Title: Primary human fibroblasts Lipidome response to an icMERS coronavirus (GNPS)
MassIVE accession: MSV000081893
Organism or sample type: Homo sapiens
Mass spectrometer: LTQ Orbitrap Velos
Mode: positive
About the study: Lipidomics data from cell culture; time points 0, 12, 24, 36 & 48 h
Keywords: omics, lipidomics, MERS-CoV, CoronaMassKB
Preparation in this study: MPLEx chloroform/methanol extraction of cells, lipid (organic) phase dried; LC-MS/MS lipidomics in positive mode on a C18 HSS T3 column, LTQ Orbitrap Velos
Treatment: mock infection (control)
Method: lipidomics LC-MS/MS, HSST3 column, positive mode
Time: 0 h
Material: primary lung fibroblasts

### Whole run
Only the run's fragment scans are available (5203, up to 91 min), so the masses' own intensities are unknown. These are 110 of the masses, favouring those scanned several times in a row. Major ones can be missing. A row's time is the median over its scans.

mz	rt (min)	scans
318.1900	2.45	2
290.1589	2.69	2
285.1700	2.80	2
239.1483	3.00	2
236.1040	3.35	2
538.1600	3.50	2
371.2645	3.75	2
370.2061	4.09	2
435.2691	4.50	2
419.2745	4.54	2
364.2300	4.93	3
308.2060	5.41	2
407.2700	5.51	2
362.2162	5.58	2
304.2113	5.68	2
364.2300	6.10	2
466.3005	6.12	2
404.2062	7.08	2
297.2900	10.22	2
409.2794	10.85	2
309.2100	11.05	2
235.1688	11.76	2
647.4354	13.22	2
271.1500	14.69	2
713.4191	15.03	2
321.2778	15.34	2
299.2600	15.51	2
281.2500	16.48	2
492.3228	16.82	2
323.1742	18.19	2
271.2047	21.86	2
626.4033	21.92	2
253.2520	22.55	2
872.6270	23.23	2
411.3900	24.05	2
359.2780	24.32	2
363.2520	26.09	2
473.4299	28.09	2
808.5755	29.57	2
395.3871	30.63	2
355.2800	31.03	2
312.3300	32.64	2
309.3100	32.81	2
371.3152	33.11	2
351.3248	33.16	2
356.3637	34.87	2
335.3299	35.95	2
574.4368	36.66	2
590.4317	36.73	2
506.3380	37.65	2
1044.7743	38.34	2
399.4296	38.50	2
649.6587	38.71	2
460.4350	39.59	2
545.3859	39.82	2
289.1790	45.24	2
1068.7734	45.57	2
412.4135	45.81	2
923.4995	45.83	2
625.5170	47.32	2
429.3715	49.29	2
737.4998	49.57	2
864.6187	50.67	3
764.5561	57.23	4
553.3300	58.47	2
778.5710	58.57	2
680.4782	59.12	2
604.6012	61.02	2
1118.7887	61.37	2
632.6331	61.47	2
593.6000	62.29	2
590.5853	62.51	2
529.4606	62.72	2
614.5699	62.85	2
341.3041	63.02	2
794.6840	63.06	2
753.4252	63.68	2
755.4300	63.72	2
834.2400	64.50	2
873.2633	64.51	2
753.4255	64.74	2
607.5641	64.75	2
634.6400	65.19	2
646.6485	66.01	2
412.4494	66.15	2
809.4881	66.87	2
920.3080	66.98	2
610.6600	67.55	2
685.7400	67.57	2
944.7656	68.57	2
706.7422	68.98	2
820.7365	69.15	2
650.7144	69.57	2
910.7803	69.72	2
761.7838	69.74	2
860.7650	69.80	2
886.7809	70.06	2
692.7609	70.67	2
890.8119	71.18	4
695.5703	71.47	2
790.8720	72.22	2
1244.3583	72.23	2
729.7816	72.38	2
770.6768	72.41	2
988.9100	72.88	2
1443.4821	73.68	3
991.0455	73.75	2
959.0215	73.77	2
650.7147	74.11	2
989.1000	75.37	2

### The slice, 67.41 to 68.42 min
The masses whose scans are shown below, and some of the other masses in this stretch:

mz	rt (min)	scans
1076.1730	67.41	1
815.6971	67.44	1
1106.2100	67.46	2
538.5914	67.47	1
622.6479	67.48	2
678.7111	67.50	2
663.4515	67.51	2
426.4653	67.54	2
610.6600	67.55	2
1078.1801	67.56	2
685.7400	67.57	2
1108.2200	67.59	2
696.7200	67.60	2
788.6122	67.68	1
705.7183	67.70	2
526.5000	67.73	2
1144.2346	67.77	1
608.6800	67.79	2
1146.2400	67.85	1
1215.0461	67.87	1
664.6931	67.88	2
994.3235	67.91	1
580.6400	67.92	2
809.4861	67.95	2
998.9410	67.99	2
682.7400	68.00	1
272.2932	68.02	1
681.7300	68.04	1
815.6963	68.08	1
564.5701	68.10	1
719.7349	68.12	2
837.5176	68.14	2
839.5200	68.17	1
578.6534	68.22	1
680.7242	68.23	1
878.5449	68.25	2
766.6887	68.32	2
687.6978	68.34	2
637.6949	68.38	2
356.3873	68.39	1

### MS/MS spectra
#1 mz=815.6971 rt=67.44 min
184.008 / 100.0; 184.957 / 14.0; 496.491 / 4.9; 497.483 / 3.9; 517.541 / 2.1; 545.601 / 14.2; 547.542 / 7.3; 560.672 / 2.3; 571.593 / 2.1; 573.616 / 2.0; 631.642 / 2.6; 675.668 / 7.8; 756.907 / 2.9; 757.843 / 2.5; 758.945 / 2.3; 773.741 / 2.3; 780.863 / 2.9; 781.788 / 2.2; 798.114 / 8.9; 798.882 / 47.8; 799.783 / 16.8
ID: Tentative composition C47H96N2O6P+.

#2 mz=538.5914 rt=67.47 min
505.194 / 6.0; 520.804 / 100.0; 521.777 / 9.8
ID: Tentative composition C36H76NO+. A better scan would help confirm this.

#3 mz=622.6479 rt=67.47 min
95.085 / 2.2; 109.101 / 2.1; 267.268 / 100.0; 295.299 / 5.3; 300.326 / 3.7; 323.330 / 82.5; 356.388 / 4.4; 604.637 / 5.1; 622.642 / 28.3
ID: Tentative composition C41H84NO2+.
Peak formulas, by exact mass:
  267.268: C18H35O+
  295.299: C20H39O+
  323.330: C22H43O+
  356.388: C23H50NO+
  604.637: C41H82NO+ loss of H2O
  622.642: C41H84NO2+ (precursor)

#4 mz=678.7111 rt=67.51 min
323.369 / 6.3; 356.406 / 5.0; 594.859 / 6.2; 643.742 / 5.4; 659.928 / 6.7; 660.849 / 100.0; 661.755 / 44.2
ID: Likely inorganic or metal-containing ion. A better scan would help confirm this.

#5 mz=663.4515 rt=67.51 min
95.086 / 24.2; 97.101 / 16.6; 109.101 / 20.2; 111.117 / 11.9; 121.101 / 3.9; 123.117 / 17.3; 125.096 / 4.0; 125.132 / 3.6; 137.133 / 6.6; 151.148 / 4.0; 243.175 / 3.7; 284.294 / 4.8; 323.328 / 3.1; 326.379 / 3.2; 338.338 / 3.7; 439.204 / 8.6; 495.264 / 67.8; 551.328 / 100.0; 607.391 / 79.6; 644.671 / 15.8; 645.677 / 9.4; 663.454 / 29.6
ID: [M+H]+ of C42H63O4P; a weak lead is Tris(2,4-di-tert-butylphenyl)phosphate, CC(C)(C)c1ccc(OP(=O)(Oc2ccc(C(C)(C)C)cc2C(C)(C)C)Oc2ccc(C(C)(C)C)cc2C(C)(C)C)c(C(C)(C)C)c1 or something close to it.
Possible structures for C42H63O4P [M+H]+ (probability):
  Tris(2,4-di-tert-butylphenyl)phosphate, CC(C)(C)c1ccc(OP(=O)(Oc2ccc(C(C)(C)C)cc2C(C)(C)C)Oc2ccc(C(C)(C)C)cc2C(C)(C)C)c(C(C)(C)C)c1 36%
  tris(3,5-ditert-butylphenyl) phosphate, CC(C)(C)c1cc(OP(=O)(Oc2cc(C(C)(C)C)cc(C(C)(C)C)c2)Oc2cc(C(C)(C)C)cc(C(C)(C)C)c2)cc(C(C)(C)C)c1 4%
  none of these 60%
Peak formulas, by exact mass:
  95.086: C7H11+
  97.101: C7H13+
  109.101: C8H13+
  111.117: C8H15+
  123.117: C9H15+
  137.133: C10H17+
  151.148: C11H19+
  439.204: C26H32O4P+
  495.264: C30H40O4P+ loss of C12H24
  551.328: C34H48O4P+ loss of C8H16
  607.391: C38H56O4P+ loss of C4H8
  663.454: C42H64O4P+ (precursor)

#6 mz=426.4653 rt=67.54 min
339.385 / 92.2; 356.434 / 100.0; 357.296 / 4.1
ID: Tentative composition C28H60NO+.

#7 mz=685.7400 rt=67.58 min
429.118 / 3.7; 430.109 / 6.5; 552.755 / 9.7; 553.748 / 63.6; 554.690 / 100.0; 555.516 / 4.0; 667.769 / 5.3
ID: Likely inorganic or metal-containing ion.

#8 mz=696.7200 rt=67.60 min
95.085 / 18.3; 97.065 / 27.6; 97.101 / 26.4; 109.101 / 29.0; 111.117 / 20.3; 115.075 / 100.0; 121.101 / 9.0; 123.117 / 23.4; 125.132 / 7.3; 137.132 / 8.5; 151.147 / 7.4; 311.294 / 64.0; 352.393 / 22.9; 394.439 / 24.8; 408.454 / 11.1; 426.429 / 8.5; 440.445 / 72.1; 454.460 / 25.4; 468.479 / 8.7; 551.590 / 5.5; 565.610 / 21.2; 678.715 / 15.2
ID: Ranked ion formulas (unconfirmed): C45H94NO3+, score 0.74. Assuming C45H94NO3+: assigned product ions: 454.460 C29H60NO2+, 440.445 C28H58NO2+, 426.429 C27H56NO2+, 408.454 C28H58N+, 394.439 C27H56N+, 352.393 C24H50N+, 311.294 C20H39O2+, 151.147 C11H19+, 137.132 C10H17+, 125.132 C9H17+, 123.117 C9H15+, 121.101 C9H13+, 115.075 C6H11O2+, 111.117 C8H15+, 109.101 C8H13+, 97.101 C7H13+, 97.065 C6H9O+, 95.085 C7H11+. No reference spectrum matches.

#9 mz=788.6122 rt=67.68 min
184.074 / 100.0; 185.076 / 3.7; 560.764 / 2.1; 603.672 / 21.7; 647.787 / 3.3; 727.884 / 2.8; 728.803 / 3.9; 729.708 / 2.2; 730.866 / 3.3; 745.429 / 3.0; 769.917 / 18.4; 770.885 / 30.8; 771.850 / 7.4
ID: Lipid: PC 36:1 (C44H86NO8P, [M+H]+). Only the total of carbons and double bonds is known.

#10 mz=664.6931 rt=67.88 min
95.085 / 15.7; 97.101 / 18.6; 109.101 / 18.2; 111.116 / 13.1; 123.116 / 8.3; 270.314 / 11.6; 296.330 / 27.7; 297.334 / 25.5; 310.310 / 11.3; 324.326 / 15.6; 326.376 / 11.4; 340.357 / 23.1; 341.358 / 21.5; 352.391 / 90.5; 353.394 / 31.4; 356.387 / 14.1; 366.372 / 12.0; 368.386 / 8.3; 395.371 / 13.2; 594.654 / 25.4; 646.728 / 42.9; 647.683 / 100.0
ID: Tentative composition C44H90NO2+. A better scan would help confirm this.
Peak formulas, by exact mass:
  95.085: C7H11+
  97.101: C7H13+
  109.101: C8H13+
  111.116: C8H15+
  123.116: C9H15+
  270.314: C18H40N+
  296.330: C20H42N+
  310.310: C20H40NO+
  324.326: C21H42NO+
  326.376: C22H48N+
  340.357: C22H46NO+
  352.391: C24H50N+
  356.387: C23H50NO+
  366.372: C24H48NO+
  368.386: C24H50NO+
  594.654: C40H84NO+ loss of C4H6O

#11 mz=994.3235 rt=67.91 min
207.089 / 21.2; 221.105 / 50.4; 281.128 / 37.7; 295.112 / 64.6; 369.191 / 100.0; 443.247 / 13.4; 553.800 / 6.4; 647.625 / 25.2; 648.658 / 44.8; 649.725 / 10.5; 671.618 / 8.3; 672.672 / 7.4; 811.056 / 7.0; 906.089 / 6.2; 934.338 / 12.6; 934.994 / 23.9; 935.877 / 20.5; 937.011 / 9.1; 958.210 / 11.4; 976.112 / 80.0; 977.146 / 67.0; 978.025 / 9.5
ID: Likely siloxane background ion. A better scan would help confirm this.

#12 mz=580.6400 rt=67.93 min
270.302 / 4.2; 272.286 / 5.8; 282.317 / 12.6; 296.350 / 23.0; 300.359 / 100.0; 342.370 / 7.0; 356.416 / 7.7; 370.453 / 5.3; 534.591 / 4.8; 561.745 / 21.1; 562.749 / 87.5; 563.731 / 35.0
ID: Ion formula C39H82NO+; adduct and structure open. A better scan would help confirm this.

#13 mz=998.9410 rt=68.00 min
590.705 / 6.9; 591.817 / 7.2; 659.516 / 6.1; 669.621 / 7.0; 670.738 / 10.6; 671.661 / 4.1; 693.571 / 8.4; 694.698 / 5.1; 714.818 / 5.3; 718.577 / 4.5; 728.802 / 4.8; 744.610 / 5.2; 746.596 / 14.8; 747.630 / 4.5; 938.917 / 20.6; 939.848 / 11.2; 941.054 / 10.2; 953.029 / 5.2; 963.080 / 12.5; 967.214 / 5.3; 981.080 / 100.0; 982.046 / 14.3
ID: Tentative composition C65H124NO5+. A better scan would help confirm this.

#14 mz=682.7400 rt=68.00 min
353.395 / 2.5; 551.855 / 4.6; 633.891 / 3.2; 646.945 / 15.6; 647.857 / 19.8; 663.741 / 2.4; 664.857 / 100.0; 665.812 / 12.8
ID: Likely inorganic or metal-containing ion.

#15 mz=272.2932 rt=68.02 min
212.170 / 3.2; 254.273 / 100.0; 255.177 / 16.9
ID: Tentative composition C17H38NO+. A better scan would help confirm this. Much of the strong signal is not assigned to this ion.

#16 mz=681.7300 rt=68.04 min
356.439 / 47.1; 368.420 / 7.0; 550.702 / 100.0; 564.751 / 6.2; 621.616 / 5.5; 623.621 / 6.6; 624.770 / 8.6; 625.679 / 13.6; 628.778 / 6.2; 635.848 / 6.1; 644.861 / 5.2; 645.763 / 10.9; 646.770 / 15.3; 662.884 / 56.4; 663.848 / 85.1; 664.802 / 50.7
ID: Likely inorganic or metal-containing ion.

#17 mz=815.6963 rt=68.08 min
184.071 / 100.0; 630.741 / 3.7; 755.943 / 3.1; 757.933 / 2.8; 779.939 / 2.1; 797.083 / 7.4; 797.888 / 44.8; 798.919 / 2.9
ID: Ion formula C47H96N2O6P+; adduct and structure open. Much of the strong signal is not assigned to this ion.

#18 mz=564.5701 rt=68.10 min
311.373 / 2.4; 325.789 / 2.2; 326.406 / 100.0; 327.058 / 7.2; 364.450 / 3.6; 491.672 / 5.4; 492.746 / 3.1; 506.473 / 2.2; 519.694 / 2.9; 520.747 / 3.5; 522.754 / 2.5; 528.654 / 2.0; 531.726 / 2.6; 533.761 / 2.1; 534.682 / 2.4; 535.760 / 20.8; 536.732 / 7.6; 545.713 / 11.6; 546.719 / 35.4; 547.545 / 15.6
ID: Tentative composition C37H74NO2+.

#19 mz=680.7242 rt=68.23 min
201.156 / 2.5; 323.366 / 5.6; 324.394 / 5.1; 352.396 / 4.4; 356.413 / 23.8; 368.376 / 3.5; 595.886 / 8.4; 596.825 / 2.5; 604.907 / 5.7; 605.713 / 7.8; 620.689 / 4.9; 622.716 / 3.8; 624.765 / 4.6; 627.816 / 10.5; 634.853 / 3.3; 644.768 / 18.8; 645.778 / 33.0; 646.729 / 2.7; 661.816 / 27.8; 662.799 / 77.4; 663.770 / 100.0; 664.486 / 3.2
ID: Likely inorganic or metal-containing ion.

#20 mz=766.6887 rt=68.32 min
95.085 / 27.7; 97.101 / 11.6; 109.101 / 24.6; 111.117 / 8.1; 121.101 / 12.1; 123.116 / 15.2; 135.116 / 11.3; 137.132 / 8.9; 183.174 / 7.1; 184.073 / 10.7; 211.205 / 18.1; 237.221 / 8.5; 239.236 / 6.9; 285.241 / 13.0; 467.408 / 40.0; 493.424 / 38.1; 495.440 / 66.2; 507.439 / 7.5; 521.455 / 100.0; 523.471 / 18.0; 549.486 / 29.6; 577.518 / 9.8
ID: Lipid: TG 44:1 (C47H88O6, [M+NH4]+). Sum composition; the individual chains are not resolved.
Peak formulas, by exact mass:
  95.085: C7H11+
  97.101: C7H13+
  109.101: C8H13+
  111.117: C8H15+
  121.101: C9H13+
  123.116: C9H15+
  135.116: C10H15+
  137.132: C10H17+
  183.174: C12H23O+
  211.205: C14H27O+
  237.221: C16H29O+
  239.236: C16H31O+
  285.241: C17H33O3+
  467.408: C29H55O4+
  493.424: C31H57O4+
  495.440: C31H59O4+
  507.439: C32H59O4+
  521.455: C33H61O4+
  523.471: C33H63O4+
  549.486: C35H65O4+
  577.518: C37H69O4+ loss of C10H23NO2

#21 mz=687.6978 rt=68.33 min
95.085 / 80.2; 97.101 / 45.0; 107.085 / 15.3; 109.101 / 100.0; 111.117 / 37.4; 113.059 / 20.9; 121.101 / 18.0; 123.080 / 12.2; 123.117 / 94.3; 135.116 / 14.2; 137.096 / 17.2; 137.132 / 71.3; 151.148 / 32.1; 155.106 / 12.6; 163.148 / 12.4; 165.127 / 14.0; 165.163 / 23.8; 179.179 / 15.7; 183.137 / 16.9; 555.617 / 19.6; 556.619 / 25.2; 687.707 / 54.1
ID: Ranked ion formulas (unconfirmed): C47H91O2+, score 0.69. Assuming C47H91O2+: assigned product ions: 183.137 C11H19O2+, 179.179 C13H23+, 165.163 C12H21+, 165.127 C11H17O+, 163.148 C12H19+, 155.106 C9H15O2+, 151.148 C11H19+, 137.132 C10H17+, 137.096 C9H13O+, 135.116 C10H15+, 123.117 C9H15+, 123.080 C8H11O+, 121.101 C9H13+, 113.059 C6H9O2+, 111.117 C8H15+, 109.101 C8H13+, 107.085 C8H11+, 97.101 C7H13+, 95.085 C7H11+. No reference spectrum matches.

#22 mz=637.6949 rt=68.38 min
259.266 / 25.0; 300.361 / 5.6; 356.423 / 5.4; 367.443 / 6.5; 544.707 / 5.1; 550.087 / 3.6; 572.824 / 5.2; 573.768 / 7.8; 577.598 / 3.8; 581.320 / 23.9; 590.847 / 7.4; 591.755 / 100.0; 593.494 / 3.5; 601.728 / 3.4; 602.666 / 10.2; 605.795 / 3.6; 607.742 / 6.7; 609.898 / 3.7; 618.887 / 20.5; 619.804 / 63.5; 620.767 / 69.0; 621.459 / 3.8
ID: Likely inorganic or metal-containing ion.

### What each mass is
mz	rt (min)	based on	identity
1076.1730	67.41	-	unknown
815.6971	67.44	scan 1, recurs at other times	tentatively C47H96N2O6P+ (perhaps background, or a peak's tail)
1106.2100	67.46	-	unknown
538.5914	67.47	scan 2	tentatively C36H76NO+
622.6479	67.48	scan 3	tentatively C41H84NO2+
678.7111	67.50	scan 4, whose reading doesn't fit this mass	unknown
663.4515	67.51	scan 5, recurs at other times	tentatively Tris(2,4-di-tert-butylphenyl)phosphate or an isomer, C42H63O4P [M+H]+, usually a lab contaminant (perhaps background, or a peak's tail)
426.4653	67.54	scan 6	tentatively C28H60NO+
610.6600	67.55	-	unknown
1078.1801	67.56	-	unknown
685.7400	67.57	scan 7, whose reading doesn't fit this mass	unknown
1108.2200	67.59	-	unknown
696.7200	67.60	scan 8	unknown
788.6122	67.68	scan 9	PC 36:1, C44H86NO8P [M+H]+
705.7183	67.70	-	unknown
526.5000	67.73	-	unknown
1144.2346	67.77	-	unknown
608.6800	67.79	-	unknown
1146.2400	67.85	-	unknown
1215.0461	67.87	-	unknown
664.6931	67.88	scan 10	tentatively C44H90NO2+
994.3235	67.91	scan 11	probably a siloxane background ion
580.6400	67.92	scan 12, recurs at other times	probably C39H82NO+ (perhaps background, or a peak's tail)
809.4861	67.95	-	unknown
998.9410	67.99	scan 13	tentatively C65H124NO5+
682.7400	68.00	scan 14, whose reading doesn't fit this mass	unknown
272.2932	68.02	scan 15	tentatively C17H38NO+ (the spectrum may be mixed)
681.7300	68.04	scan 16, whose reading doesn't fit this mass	unknown
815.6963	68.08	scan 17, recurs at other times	probably C47H96N2O6P+ (the spectrum may be mixed) (perhaps background, or a peak's tail)
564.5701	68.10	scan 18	tentatively C37H74NO2+
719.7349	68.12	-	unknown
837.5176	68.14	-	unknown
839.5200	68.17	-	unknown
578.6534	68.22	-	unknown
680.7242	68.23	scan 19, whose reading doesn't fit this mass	unknown
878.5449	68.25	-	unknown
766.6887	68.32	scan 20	TG 44:1, C47H88O6 [M+NH4]+
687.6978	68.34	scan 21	unknown
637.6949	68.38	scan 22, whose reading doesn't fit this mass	unknown
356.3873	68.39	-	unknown